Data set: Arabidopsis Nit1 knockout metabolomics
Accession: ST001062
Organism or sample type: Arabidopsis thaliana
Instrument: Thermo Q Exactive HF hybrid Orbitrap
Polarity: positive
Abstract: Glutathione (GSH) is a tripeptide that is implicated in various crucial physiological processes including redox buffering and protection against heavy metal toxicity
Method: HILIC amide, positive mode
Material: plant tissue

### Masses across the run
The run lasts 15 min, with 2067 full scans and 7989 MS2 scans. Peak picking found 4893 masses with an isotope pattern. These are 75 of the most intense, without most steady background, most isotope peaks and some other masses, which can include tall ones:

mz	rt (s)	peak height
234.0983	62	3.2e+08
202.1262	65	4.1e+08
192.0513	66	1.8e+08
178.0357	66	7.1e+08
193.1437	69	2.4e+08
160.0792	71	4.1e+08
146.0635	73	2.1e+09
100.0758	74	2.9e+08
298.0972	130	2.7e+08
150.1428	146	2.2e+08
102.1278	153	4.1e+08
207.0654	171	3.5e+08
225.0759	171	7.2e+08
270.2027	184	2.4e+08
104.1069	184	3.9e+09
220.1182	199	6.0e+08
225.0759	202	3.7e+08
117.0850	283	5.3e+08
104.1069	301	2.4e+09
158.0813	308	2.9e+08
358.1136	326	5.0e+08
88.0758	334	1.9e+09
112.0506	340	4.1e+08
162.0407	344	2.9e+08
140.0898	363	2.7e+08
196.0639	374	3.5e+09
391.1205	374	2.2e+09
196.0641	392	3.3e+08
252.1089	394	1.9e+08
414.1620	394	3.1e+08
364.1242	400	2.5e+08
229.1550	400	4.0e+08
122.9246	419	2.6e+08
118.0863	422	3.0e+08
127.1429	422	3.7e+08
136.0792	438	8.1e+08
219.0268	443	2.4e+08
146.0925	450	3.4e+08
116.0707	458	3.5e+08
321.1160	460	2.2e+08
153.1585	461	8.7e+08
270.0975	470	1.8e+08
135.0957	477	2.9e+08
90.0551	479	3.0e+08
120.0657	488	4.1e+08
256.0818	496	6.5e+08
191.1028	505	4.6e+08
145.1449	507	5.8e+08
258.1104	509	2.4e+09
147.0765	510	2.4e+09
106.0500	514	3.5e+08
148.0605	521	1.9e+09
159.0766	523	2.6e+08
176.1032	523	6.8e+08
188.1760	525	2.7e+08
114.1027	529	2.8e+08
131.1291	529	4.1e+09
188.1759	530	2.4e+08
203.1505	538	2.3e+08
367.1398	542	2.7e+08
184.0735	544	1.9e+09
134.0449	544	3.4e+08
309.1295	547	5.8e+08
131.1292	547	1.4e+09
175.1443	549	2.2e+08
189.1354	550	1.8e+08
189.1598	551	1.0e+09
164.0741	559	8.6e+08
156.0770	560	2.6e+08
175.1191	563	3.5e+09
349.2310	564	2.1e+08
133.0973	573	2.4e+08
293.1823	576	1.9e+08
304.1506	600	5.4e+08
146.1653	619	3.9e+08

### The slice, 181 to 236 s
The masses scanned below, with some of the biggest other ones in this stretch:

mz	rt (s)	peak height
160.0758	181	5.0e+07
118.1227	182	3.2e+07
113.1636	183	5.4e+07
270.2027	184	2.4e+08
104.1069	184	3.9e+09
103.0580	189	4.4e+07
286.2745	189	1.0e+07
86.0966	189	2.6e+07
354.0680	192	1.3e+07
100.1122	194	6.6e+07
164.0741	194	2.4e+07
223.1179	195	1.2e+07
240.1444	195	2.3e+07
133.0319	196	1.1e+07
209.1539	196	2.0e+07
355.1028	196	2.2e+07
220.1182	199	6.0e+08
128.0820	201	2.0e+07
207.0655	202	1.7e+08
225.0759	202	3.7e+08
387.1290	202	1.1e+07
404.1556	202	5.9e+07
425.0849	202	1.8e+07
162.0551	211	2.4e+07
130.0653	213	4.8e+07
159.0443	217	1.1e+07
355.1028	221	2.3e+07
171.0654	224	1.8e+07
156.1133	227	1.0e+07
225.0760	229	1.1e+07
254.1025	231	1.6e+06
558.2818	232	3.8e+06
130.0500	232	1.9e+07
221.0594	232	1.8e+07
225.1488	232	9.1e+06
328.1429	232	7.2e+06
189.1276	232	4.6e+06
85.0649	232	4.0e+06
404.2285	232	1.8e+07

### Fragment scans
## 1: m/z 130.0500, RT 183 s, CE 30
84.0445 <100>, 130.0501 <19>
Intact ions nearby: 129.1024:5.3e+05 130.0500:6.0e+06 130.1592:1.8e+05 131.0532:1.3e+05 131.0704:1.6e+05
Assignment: Likely formula C5H7NO3 ([M+H]+, ion C5H8NO3+). (p = 0.78).
Peaks: 130.0501 C5H8NO3+ precursor; 84.0445 C4H6NO+ (CH2O2 lost)
Chance of each structure for C5H7NO3 [M+H]+: Pyroglutamic acid, O=C1CCC(C(=O)O)N1 (15%); (3-methyl-4-oxoazetidin-2-yl) formate, CC1C(=O)NC1OC=O (5%); other (80%)

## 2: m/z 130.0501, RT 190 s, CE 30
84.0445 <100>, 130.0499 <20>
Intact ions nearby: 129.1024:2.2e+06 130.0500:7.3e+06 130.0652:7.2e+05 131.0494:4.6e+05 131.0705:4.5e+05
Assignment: Likely formula C5H7NO3 ([M+H]+, ion C5H8NO3+). (p = 0.71).
Peaks: 130.0499 C5H8NO3+ precursor; 84.0445 C4H6NO+ (CH2O2 lost)
Chance of each structure for C5H7NO3 [M+H]+: Pyroglutamic acid, O=C1CCC(C(=O)O)N1 (30%); 2-methylidene-1,3-oxazolidine-4-carboxylic acid, C=C1NC(C(=O)O)CO1 (4%); other (66%)

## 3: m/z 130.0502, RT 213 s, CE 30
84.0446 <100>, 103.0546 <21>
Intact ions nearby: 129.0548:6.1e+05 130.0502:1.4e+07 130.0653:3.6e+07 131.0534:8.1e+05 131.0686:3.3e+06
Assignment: Likely formula C5H7NO3 ([M+H]+, ion C5H8NO3+). (p = 0.83) The spectrum may be mixed.
Peaks: 84.0446 C4H6NO+ (CH2O2 lost)
Chance of each structure: Pyroglutamic acid, O=C1CCC(C(=O)O)N1 as [M+H]+ (16%); 4-Oxoproline, O=C1CNC(C(=O)O)C1 as [M+H]+ (12%); 1-formylazetidine-2-carboxylic acid, O=CN1CCC1C(=O)O as [M+H]+ (5%); glutamic acid, NC(CCC(=O)O)C(=O)O as [M+H-H2O]+ (4%); other (63%)

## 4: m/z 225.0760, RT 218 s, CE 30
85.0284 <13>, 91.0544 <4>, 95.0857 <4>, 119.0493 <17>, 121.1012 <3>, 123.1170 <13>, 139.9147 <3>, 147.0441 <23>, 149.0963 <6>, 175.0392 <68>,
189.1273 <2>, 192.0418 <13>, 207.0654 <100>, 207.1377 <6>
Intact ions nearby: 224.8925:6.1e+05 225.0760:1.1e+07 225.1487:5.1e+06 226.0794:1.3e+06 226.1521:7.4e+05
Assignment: C11H12O5, seen as [M+H]+. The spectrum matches Sinapic acid, Oc1c(OC)cc(C=CC(=O)O)cc1OC (MSI level 2). No standard was run, so an isomer is possible.
Peaks: 207.0654 C11H11O4+ (H2O lost); 192.0418 C10H8O4+•; 175.0392 C10H7O3+; 147.0441 C9H7O2+ coumaroyl acylium; 119.0493 C8H7O+; 91.0544 C7H7+ benzyl/tropylium

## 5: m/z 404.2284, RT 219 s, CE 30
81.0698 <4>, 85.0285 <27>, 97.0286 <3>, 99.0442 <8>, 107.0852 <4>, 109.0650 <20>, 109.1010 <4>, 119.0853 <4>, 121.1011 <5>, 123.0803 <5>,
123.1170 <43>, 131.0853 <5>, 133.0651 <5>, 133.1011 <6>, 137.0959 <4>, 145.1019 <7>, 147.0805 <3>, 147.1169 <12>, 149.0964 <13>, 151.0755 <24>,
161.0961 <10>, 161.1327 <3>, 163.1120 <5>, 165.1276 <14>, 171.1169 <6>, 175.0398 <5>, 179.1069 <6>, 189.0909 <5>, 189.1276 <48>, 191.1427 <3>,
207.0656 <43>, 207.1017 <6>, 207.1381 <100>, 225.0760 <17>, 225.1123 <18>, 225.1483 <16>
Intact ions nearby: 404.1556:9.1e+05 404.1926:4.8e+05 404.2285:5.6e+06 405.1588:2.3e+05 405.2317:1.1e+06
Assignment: Likely formula C19H30O8 ([M+NH4]+, ion C19H34NO8+). (p = 0.90).
Peaks: 225.1483 C13H21O3+; 225.1123 C12H17O4+; 207.1381 C13H19O2+; 207.1017 C12H15O3+; 207.0656 C11H11O4+; 189.1276 C13H17O+; 189.0909 C12H13O2+; 179.1069 C11H15O2+; 175.0398 C10H7O3+; 171.1169 C13H15+; 165.1276 C11H17O+; 163.1120 C11H15O+; 161.0961 C11H13O+; 151.0755 C9H11O2+; 149.0964 C10H13O+; 147.1169 C11H15+; 145.1019 C11H13+; 137.0959 C9H13O+; 133.1011 C10H13+; 133.0651 C9H9O+; 131.0853 C10H11+; 123.1170 C9H15+; 123.0803 C8H11O+; 121.1011 C9H13+; 109.0650 C7H9O+; 107.0852 C8H11+; 99.0442 C5H7O2+; 85.0285 C4H5O2+

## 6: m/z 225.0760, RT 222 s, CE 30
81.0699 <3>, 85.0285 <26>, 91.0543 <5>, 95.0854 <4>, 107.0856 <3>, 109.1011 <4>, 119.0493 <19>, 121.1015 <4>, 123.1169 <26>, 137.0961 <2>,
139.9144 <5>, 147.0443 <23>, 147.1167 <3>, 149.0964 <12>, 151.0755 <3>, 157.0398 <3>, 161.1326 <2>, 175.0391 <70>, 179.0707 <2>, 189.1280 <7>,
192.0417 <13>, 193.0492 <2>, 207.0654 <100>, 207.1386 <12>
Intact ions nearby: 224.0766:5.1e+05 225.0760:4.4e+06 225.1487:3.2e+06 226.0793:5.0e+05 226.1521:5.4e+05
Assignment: Level 3: C11H12O5 | [M+H]+ | Sinapic acid or isomer | COc1cc(C=CC(=O)O)cc(OC)c1O. (Phenylpropanoids and polyketides > Cinnamic acids and derivatives).
Peaks: 207.0654 C11H11O4+ (H2O lost); 192.0417 C10H8O4+•; 179.0707 C10H11O3+ (CH2O2 lost); 175.0391 C10H7O3+; 147.0443 C9H7O2+ (C2H6O3 lost); 119.0493 C8H7O+; 91.0543 C7H7+

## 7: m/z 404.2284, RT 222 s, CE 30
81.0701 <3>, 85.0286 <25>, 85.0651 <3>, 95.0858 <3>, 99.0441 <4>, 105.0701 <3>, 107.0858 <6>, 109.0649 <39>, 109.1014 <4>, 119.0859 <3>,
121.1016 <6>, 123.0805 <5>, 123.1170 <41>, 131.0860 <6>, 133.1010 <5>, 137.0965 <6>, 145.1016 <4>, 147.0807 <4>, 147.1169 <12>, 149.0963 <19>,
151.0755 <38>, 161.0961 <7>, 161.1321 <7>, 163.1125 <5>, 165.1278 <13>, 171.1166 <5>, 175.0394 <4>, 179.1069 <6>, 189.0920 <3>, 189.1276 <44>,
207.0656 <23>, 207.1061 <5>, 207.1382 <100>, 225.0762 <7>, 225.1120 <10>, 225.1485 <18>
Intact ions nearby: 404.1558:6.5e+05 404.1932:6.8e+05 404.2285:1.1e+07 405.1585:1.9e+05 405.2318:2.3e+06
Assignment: Likely formula C19H30O8 ([M+NH4]+, ion C19H34NO8+). (p = 0.99).
Peaks: 225.1485 C13H21O3+; 225.1120 C12H17O4+; 207.1382 C13H19O2+; 207.0656 C11H11O4+; 189.1276 C13H17O+; 179.1069 C11H15O2+; 171.1166 C13H15+; 165.1278 C11H17O+; 163.1125 C11H15O+; 161.1321 C12H17+; 161.0961 C11H13O+; 151.0755 C9H11O2+; 149.0963 C10H13O+; 147.1169 C11H15+; 137.0965 C9H13O+; 133.1010 C10H13+; 131.0860 C10H11+; 123.1170 C9H15+; 123.0805 C8H11O+; 121.1016 C9H13+; 109.1014 C8H13+; 109.0649 C7H9O+; 107.0858 C8H11+; 99.0441 C5H7O2+; 85.0286 C4H5O2+

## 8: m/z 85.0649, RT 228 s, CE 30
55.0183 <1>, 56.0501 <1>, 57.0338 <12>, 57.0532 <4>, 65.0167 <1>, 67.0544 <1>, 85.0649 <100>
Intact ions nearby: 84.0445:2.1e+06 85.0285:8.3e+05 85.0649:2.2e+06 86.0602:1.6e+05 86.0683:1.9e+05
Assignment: Ion formula C5H9O+; adduct and structure open. May be an in-source fragment. (p = 1.00).
Peaks: 85.0649 C5H9O+ precursor; 67.0544 C5H7+ (H2O lost); 57.0338 C3H5O+ (C2H4 lost); 55.0183 C3H3O+ (C2H6 lost)

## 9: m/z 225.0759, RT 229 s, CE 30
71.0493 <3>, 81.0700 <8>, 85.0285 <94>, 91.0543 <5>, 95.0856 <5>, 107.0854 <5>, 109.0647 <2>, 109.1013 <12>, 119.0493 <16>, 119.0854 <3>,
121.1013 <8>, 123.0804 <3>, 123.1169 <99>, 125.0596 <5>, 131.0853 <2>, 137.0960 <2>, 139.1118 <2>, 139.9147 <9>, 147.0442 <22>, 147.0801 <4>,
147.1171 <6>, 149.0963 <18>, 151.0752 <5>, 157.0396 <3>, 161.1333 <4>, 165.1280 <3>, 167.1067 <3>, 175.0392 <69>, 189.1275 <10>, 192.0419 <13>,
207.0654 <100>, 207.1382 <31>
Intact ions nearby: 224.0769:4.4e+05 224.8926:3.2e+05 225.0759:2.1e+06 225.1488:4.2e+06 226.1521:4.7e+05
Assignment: [M+H]+ of C11H12O5: Sinapic acid, COc1cc(C=CC(=O)O)cc(OC)c1O, or an isomer much like it. (p = 0.90).
Peaks: 207.0654 C11H11O4+ (H2O lost); 192.0419 C10H8O4+•; 175.0392 C10H7O3+; 151.0752 C9H11O2+ (C2H2O3 lost); 147.0442 C9H7O2+ (C2H6O3 lost); 125.0596 C7H9O2+; 119.0493 C8H7O+; 109.1013 C8H13+; 107.0854 C8H11+; 95.0856 C7H11+; 91.0543 C7H7+; 85.0285 C4H5O2+; 81.0700 C6H9+
Chance of each structure for C11H12O5 [M+H]+: Sinapic acid, COc1cc(C=CC(=O)O)cc(OC)c1O (49%); 3-(3-hydroxy-4,5-dimethoxyphenyl)prop-2-enoic acid, COc1cc(C=CC(=O)O)cc(O)c1OC (4%); other (47%)

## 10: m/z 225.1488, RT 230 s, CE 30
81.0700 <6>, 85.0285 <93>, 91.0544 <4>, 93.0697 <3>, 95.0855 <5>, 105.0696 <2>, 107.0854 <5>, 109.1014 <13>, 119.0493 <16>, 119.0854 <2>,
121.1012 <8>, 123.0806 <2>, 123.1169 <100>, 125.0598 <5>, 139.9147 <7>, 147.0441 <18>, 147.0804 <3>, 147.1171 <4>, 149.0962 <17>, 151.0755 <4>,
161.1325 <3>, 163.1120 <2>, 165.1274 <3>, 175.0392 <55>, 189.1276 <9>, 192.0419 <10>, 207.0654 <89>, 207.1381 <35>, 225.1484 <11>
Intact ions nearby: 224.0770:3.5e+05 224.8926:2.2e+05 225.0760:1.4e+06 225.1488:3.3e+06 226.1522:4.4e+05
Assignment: Likely formula C13H20O3 ([M+H]+, ion C13H21O3+). (p = 0.92).
Peaks: 225.1484 C13H21O3+ precursor; 207.1381 C13H19O2+ (H2O lost); 189.1276 C13H17O+ (2 H2O lost); 149.0962 C10H13O+ (C3H8O2 lost); 147.1171 C11H15+ (C2H6O3 lost); 125.0598 C7H9O2+; 123.1169 C9H15+; 121.1012 C9H13+; 119.0493 C8H7O+; 109.1014 C8H13+; 107.0854 C8H11+; 95.0855 C7H11+; 85.0285 C4H5O2+; 81.0700 C6H9+

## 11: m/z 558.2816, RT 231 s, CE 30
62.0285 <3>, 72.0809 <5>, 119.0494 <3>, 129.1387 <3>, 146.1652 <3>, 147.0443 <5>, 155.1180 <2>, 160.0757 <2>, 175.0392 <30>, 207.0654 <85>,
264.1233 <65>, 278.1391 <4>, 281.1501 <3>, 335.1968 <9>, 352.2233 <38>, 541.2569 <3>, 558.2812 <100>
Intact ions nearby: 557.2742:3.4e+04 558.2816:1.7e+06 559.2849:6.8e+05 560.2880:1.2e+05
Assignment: Tentatively N(1),N(8)-bis(sinapoyl)-spermidine, COc1cc(C=CC(=O)NCCCCNCCCNC(=O)C=Cc2cc(OC)c(O)c(OC)c2)cc(OC)c1O or a related isomer (C29H39N3O8, [M+H]+). (p = 0.51).
Peaks: 558.2812 C29H40N3O8+ precursor; 352.2233 C18H30N3O4+; 335.1968 C18H27N2O4+; 278.1391 C15H20NO4+; 264.1233 C14H18NO4+; 207.0654 C11H11O4+; 175.0392 C10H7O3+; 147.0443 C9H7O2+; 72.0809 C4H10N+
Chance of each structure for C29H39N3O8 [M+H]+: N(1),N(8)-bis(sinapoyl)-spermidine, COc1cc(C=CC(=O)NCCCCNCCCNC(=O)C=Cc2cc(OC)c(O)c(OC)c2)cc(OC)c1O (33%); COc1cc(C=CC(=O)NCCCCN(CCCN)C(=O)C=Cc2cc(OC)c(O)c(OC)c2)cc(OC)c1O (11%); COc1cc(C=CC(=O)NCCCN(CCCCN)C(=O)C=Cc2cc(OC)c(O)c(OC)c2)cc(OC)c1O (9%); other (47%)

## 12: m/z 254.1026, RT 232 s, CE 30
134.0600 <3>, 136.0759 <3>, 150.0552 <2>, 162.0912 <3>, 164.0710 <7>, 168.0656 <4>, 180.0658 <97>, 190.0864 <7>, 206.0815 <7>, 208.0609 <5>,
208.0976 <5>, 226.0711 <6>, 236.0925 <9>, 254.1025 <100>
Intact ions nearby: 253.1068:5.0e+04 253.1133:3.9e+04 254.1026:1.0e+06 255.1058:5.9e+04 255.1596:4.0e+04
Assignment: Likely formula C12H15NO5 ([M+H]+, ion C12H16NO5+). (p = 0.75).
Peaks: 254.1025 C12H16NO5+ precursor; 236.0925 C12H14NO4+ (H2O lost); 226.0711 C10H12NO5+ (C2H4 lost); 208.0976 C11H14NO3+ (CH2O2 lost); 208.0609 C10H10NO4+ (C2H6O lost); 206.0815 C11H12NO3+ (CH4O2 lost); 190.0864 C11H12NO2+ (CH2O2 + H2O lost); 180.0658 C9H10NO3+ (C3H6O2 lost); 168.0656 C8H10NO3+ (C4H6O2 lost); 164.0710 C9H10NO2+ (C3H6O3 lost)

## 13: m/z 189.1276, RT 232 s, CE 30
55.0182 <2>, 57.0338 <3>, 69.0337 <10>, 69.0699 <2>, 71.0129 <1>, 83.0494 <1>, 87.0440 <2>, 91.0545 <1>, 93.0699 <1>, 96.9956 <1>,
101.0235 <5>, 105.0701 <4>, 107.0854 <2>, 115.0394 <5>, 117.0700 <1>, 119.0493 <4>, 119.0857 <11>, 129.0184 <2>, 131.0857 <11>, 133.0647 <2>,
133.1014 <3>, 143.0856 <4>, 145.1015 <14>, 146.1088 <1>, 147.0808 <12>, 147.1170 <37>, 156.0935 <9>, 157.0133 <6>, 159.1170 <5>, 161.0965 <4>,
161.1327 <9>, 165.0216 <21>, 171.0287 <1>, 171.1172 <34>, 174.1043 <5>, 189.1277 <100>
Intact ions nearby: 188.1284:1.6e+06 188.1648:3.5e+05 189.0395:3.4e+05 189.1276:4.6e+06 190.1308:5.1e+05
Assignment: Ion formula C13H17O+; adduct and structure open. (p = 0.99).
Peaks: 189.1277 C13H17O+ precursor; 174.1043 C12H14O+•; 171.1172 C13H15+ (H2O lost); 161.1327 C12H17+ (CO lost); 161.0965 C11H13O+ (C2H4 lost); 159.1170 C12H15+ (CH2O lost); 156.0935 C12H12+•; 147.1170 C11H15+ (C2H2O lost); 147.0808 C10H11O+ (C3H6 lost); 145.1015 C11H13+ (C2H4O lost); 143.0856 C11H11+ (C2H6O lost); 133.1014 C10H13+ (C3H4O lost); 133.0647 C9H9O+ (C4H8 lost); 131.0857 C10H11+ (C3H6O lost); 119.0857 C9H11+ (C4H6O lost); 119.0493 C8H7O+ (C5H10 lost); 107.0854 C8H11+ (C5H6O lost); 105.0701 C8H9+ (C5H8O lost); 69.0699 C5H9+; 69.0337 C4H5O+; 57.0338 C3H5O+; 55.0182 C3H3O+

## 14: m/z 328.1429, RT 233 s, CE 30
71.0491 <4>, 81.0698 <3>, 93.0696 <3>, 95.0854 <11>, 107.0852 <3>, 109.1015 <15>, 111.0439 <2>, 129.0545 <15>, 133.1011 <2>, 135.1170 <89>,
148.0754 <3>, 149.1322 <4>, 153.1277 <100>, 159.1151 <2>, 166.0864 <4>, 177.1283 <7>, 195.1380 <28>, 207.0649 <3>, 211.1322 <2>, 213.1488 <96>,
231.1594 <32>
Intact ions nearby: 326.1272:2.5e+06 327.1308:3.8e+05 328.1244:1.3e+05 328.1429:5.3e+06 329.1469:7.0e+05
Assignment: Likely formula C12H22O7S ([M+NH4]+, ion C12H26NO7S+). (p = 0.78).
Peaks: 231.1594 C12H23O4+ (H3NO3S lost); 177.1283 C12H17O+; 153.1277 C10H17O+; 149.1322 C11H17+; 135.1170 C10H15+; 129.0545 C6H9O3+; 109.1015 C8H13+; 95.0854 C7H11+

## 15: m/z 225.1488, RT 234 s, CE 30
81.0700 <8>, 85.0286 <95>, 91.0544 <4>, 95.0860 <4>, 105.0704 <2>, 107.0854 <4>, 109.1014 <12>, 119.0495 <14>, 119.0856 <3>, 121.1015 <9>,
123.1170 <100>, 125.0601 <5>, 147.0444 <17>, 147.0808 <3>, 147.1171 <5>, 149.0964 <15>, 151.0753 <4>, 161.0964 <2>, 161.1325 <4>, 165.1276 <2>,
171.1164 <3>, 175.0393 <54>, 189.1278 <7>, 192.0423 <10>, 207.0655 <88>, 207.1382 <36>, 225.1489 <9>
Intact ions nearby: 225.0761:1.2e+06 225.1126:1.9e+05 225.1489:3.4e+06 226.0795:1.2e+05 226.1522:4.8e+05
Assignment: Likely formula C13H20O3 ([M+H]+, ion C13H21O3+). (p = 0.92).
Peaks: 225.1489 C13H21O3+ precursor; 207.1382 C13H19O2+ (H2O lost); 189.1278 C13H17O+ (2 H2O lost); 149.0964 C10H13O+ (C3H8O2 lost); 147.1171 C11H15+ (C2H6O3 lost); 125.0601 C7H9O2+; 123.1170 C9H15+; 121.1015 C9H13+; 119.0495 C8H7O+; 109.1014 C8H13+; 107.0854 C8H11+; 95.0860 C7H11+; 91.0544 C7H7+; 85.0286 C4H5O2+; 81.0700 C6H9+

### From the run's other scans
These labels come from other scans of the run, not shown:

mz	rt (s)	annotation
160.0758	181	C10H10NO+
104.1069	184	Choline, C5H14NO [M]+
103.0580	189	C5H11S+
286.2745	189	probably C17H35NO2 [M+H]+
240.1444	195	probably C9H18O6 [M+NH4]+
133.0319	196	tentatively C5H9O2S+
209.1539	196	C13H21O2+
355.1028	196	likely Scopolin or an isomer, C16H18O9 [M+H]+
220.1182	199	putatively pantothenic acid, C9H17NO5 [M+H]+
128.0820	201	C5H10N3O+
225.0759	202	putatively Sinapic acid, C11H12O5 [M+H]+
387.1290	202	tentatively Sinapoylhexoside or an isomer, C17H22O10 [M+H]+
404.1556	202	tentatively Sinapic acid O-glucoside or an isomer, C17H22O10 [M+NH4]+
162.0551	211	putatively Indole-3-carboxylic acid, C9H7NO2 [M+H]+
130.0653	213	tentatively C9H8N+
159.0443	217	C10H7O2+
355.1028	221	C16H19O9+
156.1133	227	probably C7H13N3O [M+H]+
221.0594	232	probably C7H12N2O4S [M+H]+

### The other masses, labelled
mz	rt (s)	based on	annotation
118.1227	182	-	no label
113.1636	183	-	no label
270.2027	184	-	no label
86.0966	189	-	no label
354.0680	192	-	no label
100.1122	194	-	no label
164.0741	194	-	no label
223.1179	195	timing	probably [M+H]+ of the molecule that gives 240.1444 (C9H18O6)
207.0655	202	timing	probably [M+H-H2O]+ of the molecule that gives 225.0759 (putatively Sinapic acid)
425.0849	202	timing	probably [M+K]+ of the molecule that gives 404.1556 (tentatively Sinapic acid O-glucoside or an isomer)
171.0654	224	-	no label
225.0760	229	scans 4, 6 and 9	putatively Sinapic acid, C11H12O5 [M+H]+
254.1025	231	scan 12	probably C12H15NO5 [M+H]+
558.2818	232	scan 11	tentatively N(1),N(8)-bis(sinapoyl)-spermidine or an isomer, C29H39N3O8 [M+H]+
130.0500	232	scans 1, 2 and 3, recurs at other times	probably C5H7NO3 [M+H]+ (perhaps background, or a peak's tail)
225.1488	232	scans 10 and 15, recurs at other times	probably C13H20O3 [M+H]+ (perhaps background, or a peak's tail)
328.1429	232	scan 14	probably C12H22O7S [M+NH4]+
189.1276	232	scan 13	C13H17O+
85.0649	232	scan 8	C5H9O+
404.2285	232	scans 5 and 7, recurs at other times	probably C19H30O8 [M+NH4]+ (perhaps background, or a peak's tail)

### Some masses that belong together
- At 195 s, 2 masses probably come from one molecule, C9H18O6: 240.1444 [M+NH4]+ and 223.1179 [M+H]+.
- At 202 s, 2 masses probably come from one molecule, putatively Sinapic acid (C11H12O5): 225.0759 [M+H]+ and 207.0655 [M+H-H2O]+.
- At 202 s, 2 masses probably come from one molecule, tentatively Sinapic acid O-glucoside or an isomer (C17H22O10): 404.1556 [M+NH4]+ and 425.0849 [M+K]+.